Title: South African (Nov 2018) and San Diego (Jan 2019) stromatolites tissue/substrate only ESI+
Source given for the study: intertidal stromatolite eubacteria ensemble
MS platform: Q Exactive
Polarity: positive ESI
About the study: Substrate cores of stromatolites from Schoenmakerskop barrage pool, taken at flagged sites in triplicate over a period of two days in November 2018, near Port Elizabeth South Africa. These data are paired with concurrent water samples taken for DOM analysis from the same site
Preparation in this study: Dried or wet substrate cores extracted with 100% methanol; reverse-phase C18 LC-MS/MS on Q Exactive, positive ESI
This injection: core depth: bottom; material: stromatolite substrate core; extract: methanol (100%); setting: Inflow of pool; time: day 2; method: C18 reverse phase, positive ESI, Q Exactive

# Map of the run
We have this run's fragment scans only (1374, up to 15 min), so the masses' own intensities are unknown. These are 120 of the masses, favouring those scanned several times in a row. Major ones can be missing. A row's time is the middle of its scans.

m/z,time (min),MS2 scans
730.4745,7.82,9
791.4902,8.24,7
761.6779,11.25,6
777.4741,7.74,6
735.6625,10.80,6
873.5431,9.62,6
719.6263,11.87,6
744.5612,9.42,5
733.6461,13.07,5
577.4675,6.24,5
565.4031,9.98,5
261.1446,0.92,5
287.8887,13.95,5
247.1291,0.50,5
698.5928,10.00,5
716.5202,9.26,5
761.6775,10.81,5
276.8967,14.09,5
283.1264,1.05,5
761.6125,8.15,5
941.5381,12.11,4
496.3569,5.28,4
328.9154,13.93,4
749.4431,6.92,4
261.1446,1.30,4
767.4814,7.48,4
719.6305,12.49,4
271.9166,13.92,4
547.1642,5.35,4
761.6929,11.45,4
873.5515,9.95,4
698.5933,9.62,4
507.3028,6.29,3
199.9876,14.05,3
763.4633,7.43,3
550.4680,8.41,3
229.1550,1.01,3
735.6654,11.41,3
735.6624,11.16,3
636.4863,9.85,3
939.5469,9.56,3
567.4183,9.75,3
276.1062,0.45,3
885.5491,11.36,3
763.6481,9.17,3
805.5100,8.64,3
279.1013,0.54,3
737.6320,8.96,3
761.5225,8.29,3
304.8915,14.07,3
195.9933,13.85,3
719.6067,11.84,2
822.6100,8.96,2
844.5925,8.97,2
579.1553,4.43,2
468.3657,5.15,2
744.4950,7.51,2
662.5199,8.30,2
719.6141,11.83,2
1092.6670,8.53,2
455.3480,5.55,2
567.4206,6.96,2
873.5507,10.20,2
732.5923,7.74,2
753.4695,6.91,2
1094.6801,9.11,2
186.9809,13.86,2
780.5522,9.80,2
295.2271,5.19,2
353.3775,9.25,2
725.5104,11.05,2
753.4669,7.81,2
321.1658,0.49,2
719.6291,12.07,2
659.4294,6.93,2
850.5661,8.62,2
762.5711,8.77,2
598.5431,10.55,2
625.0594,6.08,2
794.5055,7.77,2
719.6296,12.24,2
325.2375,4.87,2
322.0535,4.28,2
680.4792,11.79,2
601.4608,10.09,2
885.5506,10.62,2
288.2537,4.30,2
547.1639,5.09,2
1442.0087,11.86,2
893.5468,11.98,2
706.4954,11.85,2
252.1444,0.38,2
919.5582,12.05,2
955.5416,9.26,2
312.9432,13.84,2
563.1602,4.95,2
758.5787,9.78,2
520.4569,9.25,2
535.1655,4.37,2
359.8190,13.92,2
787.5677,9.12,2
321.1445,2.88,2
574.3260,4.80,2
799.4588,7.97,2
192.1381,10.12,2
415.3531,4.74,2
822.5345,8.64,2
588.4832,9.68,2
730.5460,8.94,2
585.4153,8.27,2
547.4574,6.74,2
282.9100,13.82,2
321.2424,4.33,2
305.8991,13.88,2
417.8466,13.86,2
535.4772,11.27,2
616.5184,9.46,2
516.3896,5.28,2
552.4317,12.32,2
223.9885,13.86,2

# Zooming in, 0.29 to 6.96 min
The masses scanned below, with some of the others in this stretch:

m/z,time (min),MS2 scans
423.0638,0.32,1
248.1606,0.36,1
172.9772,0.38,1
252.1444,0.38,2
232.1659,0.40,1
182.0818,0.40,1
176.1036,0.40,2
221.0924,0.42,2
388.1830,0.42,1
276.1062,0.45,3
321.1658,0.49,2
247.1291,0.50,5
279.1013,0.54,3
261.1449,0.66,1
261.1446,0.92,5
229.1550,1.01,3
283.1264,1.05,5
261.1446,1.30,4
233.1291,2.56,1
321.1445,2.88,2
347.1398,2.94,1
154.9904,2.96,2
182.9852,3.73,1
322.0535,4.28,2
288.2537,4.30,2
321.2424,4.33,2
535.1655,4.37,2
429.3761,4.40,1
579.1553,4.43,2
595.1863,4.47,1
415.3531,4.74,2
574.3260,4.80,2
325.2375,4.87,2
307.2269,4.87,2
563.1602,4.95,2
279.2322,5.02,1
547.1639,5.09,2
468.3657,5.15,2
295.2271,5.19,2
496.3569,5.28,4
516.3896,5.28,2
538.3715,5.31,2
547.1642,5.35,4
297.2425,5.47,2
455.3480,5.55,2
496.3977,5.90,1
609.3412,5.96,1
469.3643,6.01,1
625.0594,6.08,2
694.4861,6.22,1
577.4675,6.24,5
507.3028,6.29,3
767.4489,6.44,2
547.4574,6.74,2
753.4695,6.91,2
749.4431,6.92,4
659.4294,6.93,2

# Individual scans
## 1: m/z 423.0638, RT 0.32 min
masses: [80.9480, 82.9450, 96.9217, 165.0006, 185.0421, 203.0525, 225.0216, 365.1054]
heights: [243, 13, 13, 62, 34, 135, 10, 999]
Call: Reads as metal adduct ion. (p = 0.55)

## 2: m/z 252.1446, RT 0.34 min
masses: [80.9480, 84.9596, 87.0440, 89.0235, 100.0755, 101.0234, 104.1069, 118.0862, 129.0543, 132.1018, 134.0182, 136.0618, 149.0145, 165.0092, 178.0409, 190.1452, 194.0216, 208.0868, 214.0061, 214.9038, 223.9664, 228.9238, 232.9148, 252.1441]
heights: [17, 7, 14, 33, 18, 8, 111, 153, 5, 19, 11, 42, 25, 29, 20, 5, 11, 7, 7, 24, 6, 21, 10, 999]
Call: Low-mass fragments fit 136.0618 C5H6N5+, 132.1018 C6H14NO2+, 118.0862 C5H12NO2+, 104.1069 C5H14NO+, 100.0755 C5H10NO+, 89.0235 C3H5O3+, 87.0440 C4H7O2+. Formula candidates: C10H22NO6+ 0.23.

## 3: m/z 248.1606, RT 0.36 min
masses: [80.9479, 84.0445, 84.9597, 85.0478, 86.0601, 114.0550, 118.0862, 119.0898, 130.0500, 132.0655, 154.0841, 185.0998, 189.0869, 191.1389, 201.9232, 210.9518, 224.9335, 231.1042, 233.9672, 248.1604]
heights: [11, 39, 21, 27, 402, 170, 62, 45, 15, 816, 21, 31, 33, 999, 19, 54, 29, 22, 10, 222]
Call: Tentative composition C10H22N3O4+. This ion alone may not settle the call. (p = 0.80).
Peaks:
- 86.0601 = C4H8NO+
- 114.0550 = C5H8NO2+
- 118.0862 = C5H12NO2+
- 132.0655 = C5H10NO3+
- 191.1389 = C8H19N2O3+
- 248.1604 = precursor

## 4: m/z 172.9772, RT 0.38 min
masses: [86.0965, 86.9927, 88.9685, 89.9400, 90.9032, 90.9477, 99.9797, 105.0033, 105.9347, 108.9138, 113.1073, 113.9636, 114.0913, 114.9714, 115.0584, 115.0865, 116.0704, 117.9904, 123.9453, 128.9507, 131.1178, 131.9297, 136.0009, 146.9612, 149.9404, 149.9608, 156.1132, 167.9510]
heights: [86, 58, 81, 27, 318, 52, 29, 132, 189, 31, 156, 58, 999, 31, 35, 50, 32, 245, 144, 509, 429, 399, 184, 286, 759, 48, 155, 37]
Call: Reads as inorganic or metal-containing ion. (p = 0.80)

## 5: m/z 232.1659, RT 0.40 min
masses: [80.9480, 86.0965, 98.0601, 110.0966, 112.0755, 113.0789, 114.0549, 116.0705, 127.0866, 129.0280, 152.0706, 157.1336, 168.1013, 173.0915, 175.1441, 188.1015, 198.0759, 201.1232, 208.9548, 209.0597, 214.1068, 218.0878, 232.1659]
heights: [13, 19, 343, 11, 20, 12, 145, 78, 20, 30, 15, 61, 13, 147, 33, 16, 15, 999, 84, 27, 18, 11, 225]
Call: Tentative composition C10H22N3O3+. (p = 0.59).
Peaks:
- 98.0601 = C5H8NO+
- 114.0549 = C5H8NO2+
- 116.0705 = C5H10NO2+
- 157.1336 = C8H17N2O+
- 173.0915 = C7H13N2O3+
- 201.1232 = C9H17N2O3+
- 232.1659 = precursor

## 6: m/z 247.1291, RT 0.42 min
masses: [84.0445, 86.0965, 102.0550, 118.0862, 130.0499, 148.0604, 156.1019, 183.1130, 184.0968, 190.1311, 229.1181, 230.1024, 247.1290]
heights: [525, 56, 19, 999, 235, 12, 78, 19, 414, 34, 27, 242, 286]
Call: Likely gamma-glutamylvaline, CC(C)C(NC(=O)CCC(N)C(=O)O)C(=O)O (C10H18N2O5, [M+H]+). (p = 0.72). Likely class: Carboxylic acids and derivatives.
Peaks:
- 84.0445 = C4H6NO+
- 86.0965 = C5H12N+
- 118.0862 = C5H12NO2+ (piece *NC(C(=O)O)C(C)C)
- 130.0499 = C5H8NO3+ (piece *C(=O)CCC(N)C(=O)O)
- 156.1019 = C8H14NO2+
- 184.0968 = C9H14NO3+
- 230.1024 = C10H16NO5+
- 247.1290 = precursor
Possible structures for C10H18N2O5 [M+H]+ (probability):
- gamma-glutamylvaline, CC(C)C(NC(=O)CCC(N)C(=O)O)C(=O)O (0.72)
- 2-amino-5-[[(1S)-1-carboxybutyl]amino]-5-oxopentanoic acid, CCCC(NC(=O)CCC(N)C(=O)O)C(=O)O (0.08)
- none of these (0.20)

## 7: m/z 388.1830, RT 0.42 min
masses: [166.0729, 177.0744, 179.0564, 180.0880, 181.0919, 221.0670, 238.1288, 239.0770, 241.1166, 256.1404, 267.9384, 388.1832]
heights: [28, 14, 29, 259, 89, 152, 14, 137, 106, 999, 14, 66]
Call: Likely formula C15H25N5O7 ([M+H]+, ion C15H26N5O7+). (p = 0.79).
Peaks:
- 180.0880 = C7H10N5O+
- 239.0770 = C9H11N4O4+
- 256.1404 = C10H18N5O3+
- 388.1832 = precursor

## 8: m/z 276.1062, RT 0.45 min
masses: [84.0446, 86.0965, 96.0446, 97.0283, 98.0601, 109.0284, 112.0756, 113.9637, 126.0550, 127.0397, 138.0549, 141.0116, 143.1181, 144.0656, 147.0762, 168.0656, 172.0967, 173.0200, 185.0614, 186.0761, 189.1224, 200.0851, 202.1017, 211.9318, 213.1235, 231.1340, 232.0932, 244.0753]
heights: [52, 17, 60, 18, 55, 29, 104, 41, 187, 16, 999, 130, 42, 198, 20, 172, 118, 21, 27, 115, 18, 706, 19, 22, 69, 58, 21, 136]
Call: [M+H-H2O]+ of C11H19NO8; a weak lead is N-Acetylmuramic Acid, CC(=O)NC1C(O)OC(CO)C(O)C1OC(C)C(=O)O or something close to it. A better scan would help confirm this. (p = 0.52).
Peaks:
- 84.0446 = C4H6NO+
- 96.0446 = C5H6NO+
- 98.0601 = C5H8NO+
- 112.0756 = C6H10NO+
- 126.0550 = C6H8NO2+
- 138.0549 = C7H8NO2+
- 144.0656 = C6H10NO3+
- 168.0656 = C8H10NO3+
- 172.0967 = C8H14NO3+
- 186.0761 = C8H12NO4+
Possible structures (probability):
- N-Acetylmuramic Acid, CC(=O)NC1C(O)OC(CO)C(O)C1OC(C)C(=O)O as [M+H-H2O]+ (0.54)
- CC(O)=NC1C2OCC(O2)C(O)C1OC(C)C(=O)O as [M+H]+ (0.12)
- C=CC(=O)N(C(C)=O)C1C(O)OC(CO)C(O)C1O as [M+H]+ (0.04)
- none of these (0.30)

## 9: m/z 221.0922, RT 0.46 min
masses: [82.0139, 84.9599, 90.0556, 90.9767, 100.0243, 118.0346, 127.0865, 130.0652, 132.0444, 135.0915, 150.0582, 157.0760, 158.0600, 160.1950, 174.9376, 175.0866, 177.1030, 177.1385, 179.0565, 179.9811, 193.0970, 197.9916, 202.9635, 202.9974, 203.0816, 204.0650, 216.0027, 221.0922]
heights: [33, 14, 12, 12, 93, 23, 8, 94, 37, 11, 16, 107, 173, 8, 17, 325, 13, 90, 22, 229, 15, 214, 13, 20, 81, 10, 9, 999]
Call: Likely formula C11H12N2O3 ([M+H]+, ion C11H13N2O3+). (p = 0.86).
Peaks:
- 130.0652 = C9H8N+
- 132.0444 = C8H6NO+
- 157.0760 = C10H9N2+
- 158.0600 = C10H8NO+
- 175.0866 = C10H11N2O+
- 193.0970 = C10H13N2O2+
- 203.0816 = C11H11N2O2+
- 221.0922 = precursor
Possible structures for C11H12N2O3 [M+H]+ (probability):
- Oxindolylalanine, NC(CC1C(=O)Nc2ccccc21)C(=O)O (0.44)
- O=C(O)C1CC2c3ccccc3NOC2N1 (0.07)
- O=C(O)C1CC2c3ccccc3NC2N1O (0.06)
- none of these (0.43)

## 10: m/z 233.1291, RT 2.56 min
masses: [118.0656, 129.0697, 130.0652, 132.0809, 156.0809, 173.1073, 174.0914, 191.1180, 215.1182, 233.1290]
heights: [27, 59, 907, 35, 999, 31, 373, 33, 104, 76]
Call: [M+H]+ of C13H16N2O2; best candidate, uncertain: N-acetyl-l-tryptophanol, CC(=O)NC(CO)Cc1c[nH]c2ccccc12. (p = 0.62).
Peaks:
- 129.0697 = C10H9+
- 130.0652 = C9H8N+
- 156.0809 = C11H10N+
- 174.0914 = C11H12NO+
- 215.1182 = C13H15N2O+
- 233.1290 = precursor
Possible structures for C13H16N2O2 [M+H]+ (probability):
- N-acetyl-l-tryptophanol, CC(=O)NC(CO)Cc1c[nH]c2ccccc12 (0.62)
- none of these (0.38)

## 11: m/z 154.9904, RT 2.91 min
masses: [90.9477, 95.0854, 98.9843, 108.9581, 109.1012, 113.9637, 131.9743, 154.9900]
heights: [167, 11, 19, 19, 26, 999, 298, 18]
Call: Reads as inorganic or metal-containing ion. (p = 0.80)

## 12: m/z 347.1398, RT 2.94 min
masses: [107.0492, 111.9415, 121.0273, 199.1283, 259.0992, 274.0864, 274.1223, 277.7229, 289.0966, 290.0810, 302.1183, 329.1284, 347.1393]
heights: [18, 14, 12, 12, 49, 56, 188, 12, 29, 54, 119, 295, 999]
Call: Neutral losses: H2O to 329.1284, CH3NO to 302.1183. Formula candidates: C21H19N2O3+ 0.75. If right, neutral C21H18N2O3, [M+H]+. Under C21H19N2O3+: assigned product ions: 329.1284 C21H17N2O2+, 302.1183 C20H16NO2+, 290.0810 C18H12NO3+, 289.0966 C18H13N2O2+, 274.1223 C19H16NO+, 274.0864 C18H12NO2+, 107.0492 C7H7O+.

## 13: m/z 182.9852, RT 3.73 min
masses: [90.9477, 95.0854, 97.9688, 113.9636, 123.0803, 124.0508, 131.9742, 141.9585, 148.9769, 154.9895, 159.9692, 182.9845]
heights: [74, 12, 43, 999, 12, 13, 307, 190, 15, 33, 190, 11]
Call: Reads as inorganic or metal-containing ion. (p = 0.80)

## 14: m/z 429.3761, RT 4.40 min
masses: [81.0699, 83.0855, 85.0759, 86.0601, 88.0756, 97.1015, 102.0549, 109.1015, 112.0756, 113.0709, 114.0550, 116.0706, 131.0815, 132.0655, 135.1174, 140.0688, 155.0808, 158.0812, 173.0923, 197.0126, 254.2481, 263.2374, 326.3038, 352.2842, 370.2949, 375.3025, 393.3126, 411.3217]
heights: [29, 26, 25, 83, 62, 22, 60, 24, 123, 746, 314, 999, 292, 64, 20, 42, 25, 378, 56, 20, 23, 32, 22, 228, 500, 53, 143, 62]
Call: Low-mass fragments fit 173.0923 C7H13N2O3+, 158.0812 C7H12NO3+, 132.0655 C5H10NO3+, 131.0815 C5H11N2O2+, 116.0706 C5H10NO2+, 114.0550 C5H8NO2+, 113.0709 C5H9N2O+, 112.0756 C6H10NO+, 102.0549 C4H8NO2+, 88.0756 C4H10NO+, 86.0601 C4H8NO+.

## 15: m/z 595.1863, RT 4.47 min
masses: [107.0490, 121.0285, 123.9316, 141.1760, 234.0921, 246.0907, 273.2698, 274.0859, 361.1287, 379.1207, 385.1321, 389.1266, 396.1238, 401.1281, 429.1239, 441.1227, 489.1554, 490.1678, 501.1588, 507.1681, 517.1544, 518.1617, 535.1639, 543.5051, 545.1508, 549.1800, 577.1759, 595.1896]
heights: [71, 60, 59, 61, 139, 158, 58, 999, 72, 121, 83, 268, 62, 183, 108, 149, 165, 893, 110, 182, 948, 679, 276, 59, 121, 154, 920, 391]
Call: Likely formula C37H26N2O6 ([M+H]+, ion C37H27N2O6+). (p = 0.87). Likely class: Indoles and derivatives.
Peaks:
- 107.0490 = C7H7O+
- 121.0285 = C7H5O2+
- 234.0921 = C16H12NO+
- 246.0907 = C17H12NO+
- 274.0859 = C18H12NO2+
- 379.1207 = C25H17NO3+•
- 385.1321 = C27H17N2O+
- 389.1266 = C26H17N2O2+
- 396.1238 = C25H18NO4+
- 401.1281 = C27H17N2O2+
- 429.1239 = C28H17N2O3+
- 441.1227 = C29H17N2O3+
- 489.1554 = C31H23NO5+•
- 490.1678 = C34H22N2O2+•
- 501.1588 = C35H21N2O2+
- 517.1544 = C35H21N2O3+
- 535.1639 = C35H23N2O4+
- 545.1508 = C36H21N2O4+
- 549.1800 = C36H25N2O4+
- 577.1759 = C37H25N2O5+
- 595.1896 = precursor

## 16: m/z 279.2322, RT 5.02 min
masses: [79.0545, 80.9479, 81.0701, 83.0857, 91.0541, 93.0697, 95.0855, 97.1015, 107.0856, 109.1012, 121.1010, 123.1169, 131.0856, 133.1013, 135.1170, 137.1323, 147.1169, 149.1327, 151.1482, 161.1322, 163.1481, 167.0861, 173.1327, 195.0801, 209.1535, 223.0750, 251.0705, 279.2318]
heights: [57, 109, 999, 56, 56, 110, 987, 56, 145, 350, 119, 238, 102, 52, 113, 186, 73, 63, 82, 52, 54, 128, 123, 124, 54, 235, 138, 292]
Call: Likely the lipid FA 18:3 (C18H30O2, [M+H]+). (p = 0.82).
Peaks:
- 79.0545 = C6H7+
- 81.0701 = C6H9+
- 83.0857 = C6H11+
- 91.0541 = C7H7+
- 93.0697 = C7H9+
- 95.0855 = C7H11+
- 97.1015 = C7H13+
- 107.0856 = C8H11+
- 109.1012 = C8H13+
- 121.1010 = C9H13+
- 123.1169 = C9H15+
- 131.0856 = C10H11+
- 133.1013 = C10H13+
- 135.1170 = C10H15+
- 137.1323 = C10H17+
- 147.1169 = C11H15+
- 149.1327 = C11H17+
- 151.1482 = C11H19+
- 161.1322 = C12H17+
- 163.1481 = C12H19+
- 209.1535 = C13H21O2+
- 279.2318 = precursor

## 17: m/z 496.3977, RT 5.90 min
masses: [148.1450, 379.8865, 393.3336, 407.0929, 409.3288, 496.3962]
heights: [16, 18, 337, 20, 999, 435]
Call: Tentative composition C27H55NNaO5+. (p = 0.51).
Peaks:
- 393.3336 = C23H46NaO3+
- 409.3288 = C23H46NaO4+
- 496.3962 = precursor

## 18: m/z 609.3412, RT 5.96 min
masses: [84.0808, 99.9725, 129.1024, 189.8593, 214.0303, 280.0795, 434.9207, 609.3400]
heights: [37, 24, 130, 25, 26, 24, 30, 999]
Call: Low-mass fragments fit 129.1024 C6H13N2O+, 84.0808 C5H10N+.

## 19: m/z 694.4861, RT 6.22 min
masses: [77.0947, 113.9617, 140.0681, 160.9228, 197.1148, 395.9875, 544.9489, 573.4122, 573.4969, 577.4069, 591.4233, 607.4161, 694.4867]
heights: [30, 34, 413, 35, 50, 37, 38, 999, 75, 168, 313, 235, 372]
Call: Formula candidates: C37H69NNaO9+ 0.24.

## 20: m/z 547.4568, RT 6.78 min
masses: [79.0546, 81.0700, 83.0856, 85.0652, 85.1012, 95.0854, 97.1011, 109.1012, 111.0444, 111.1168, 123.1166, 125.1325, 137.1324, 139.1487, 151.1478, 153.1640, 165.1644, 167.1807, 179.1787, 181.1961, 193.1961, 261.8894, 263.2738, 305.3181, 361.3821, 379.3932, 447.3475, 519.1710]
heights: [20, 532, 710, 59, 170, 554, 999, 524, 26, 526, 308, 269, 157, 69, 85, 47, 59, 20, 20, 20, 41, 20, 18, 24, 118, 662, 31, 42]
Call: Tentative composition C31H63O7+. (p = 0.64).
Peaks:
- 81.0700 = C6H9+
- 83.0856 = C6H11+
- 85.0652 = C5H9O+
- 85.1012 = C6H13+
- 95.0854 = C7H11+
- 97.1011 = C7H13+
- 109.1012 = C8H13+
- 111.1168 = C8H15+
- 123.1166 = C9H15+
- 125.1325 = C9H17+
- 137.1324 = C10H17+
- 139.1487 = C10H19+
- 151.1478 = C11H19+
- 153.1640 = C11H21+
- 165.1644 = C12H21+
- 379.3932 = C26H51O+

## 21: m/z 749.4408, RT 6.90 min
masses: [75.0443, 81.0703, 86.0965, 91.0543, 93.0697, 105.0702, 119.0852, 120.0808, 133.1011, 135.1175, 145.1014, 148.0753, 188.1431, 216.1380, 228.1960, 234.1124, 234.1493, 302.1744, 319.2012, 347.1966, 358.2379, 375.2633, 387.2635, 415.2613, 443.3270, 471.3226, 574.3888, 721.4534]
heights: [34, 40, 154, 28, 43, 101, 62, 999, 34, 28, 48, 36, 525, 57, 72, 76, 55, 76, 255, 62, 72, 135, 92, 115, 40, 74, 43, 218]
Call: Low-mass fragments fit 120.0808 C8H10N+, 119.0852 C9H11+, 105.0702 C8H9+, 86.0965 C5H12N+.

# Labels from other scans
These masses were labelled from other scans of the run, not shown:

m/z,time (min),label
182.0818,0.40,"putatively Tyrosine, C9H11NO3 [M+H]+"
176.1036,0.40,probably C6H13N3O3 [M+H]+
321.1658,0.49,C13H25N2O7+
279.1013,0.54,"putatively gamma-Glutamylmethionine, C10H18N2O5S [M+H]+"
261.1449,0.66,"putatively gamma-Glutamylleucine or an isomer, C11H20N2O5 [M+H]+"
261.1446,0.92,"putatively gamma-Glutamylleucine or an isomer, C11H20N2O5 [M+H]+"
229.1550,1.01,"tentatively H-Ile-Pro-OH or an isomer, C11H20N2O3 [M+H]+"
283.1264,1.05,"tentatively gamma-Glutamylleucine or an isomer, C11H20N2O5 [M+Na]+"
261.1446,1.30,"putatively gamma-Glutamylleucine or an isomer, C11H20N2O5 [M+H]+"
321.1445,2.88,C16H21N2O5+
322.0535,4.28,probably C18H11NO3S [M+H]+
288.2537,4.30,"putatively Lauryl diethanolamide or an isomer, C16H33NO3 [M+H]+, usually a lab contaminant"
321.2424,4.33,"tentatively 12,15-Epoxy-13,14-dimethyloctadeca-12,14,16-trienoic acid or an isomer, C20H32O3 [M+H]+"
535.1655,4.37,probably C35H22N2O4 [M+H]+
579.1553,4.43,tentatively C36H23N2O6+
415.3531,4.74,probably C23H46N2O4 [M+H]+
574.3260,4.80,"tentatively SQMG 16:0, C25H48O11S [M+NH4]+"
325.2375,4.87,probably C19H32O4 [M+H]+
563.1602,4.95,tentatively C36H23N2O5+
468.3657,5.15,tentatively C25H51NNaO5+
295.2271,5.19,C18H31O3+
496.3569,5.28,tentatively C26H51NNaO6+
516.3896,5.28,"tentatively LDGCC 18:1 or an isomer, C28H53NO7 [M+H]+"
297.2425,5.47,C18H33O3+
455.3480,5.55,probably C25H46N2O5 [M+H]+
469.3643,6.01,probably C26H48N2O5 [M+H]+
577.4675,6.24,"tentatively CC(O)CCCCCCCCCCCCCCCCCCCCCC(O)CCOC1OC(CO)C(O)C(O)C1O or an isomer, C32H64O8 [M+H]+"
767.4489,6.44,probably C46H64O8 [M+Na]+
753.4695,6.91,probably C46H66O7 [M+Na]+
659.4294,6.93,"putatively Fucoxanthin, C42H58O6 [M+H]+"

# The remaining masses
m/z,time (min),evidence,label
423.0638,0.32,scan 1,probably a metal adduct ion
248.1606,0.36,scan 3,tentatively C10H22N3O4+
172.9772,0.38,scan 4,probably an inorganic or metal-containing ion
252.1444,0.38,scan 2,no label
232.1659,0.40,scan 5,tentatively C10H22N3O3+
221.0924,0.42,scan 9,probably C11H12N2O3 [M+H]+
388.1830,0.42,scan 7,probably C15H25N5O7 [M+H]+
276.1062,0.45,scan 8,"tentatively N-Acetylmuramic Acid or an isomer, C11H19NO8 [M+H-H2O]+"
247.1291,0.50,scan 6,"likely gamma-glutamylvaline, C10H18N2O5 [M+H]+"
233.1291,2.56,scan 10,"tentatively N-acetyl-l-tryptophanol, C13H16N2O2 [M+H]+"
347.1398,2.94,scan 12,no label
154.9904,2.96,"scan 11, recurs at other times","probably an inorganic or metal-containing ion (perhaps background, or a peak's tail)"
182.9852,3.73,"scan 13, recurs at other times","probably an inorganic or metal-containing ion (perhaps background, or a peak's tail)"
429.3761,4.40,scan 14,no label
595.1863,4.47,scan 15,probably C37H26N2O6 [M+H]+
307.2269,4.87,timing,probably [M+H-H2O]+ of the molecule that gives 325.2375 (C19H32O4)
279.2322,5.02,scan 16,"likely FA 18:3, C18H30O2 [M+H]+"
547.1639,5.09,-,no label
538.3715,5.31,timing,probably [M+Na]+ of the molecule that gives 516.3896 (tentatively LDGCC 18:1 or an isomer)
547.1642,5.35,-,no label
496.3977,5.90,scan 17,tentatively C27H55NNaO5+
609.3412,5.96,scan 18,no label
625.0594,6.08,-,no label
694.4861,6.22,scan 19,no label
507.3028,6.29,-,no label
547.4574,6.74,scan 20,tentatively C31H63O7+
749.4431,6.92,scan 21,no label

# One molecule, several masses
- At 4.87 min, 2 masses probably come from one molecule, C19H32O4: 325.2375 [M+H]+ and 307.2269 [M+H-H2O]+.
- At 5.28 min, 2 masses probably come from one molecule, tentatively LDGCC 18:1 or an isomer (C28H53NO7): 516.3896 [M+H]+ and 538.3715 [M+Na]+.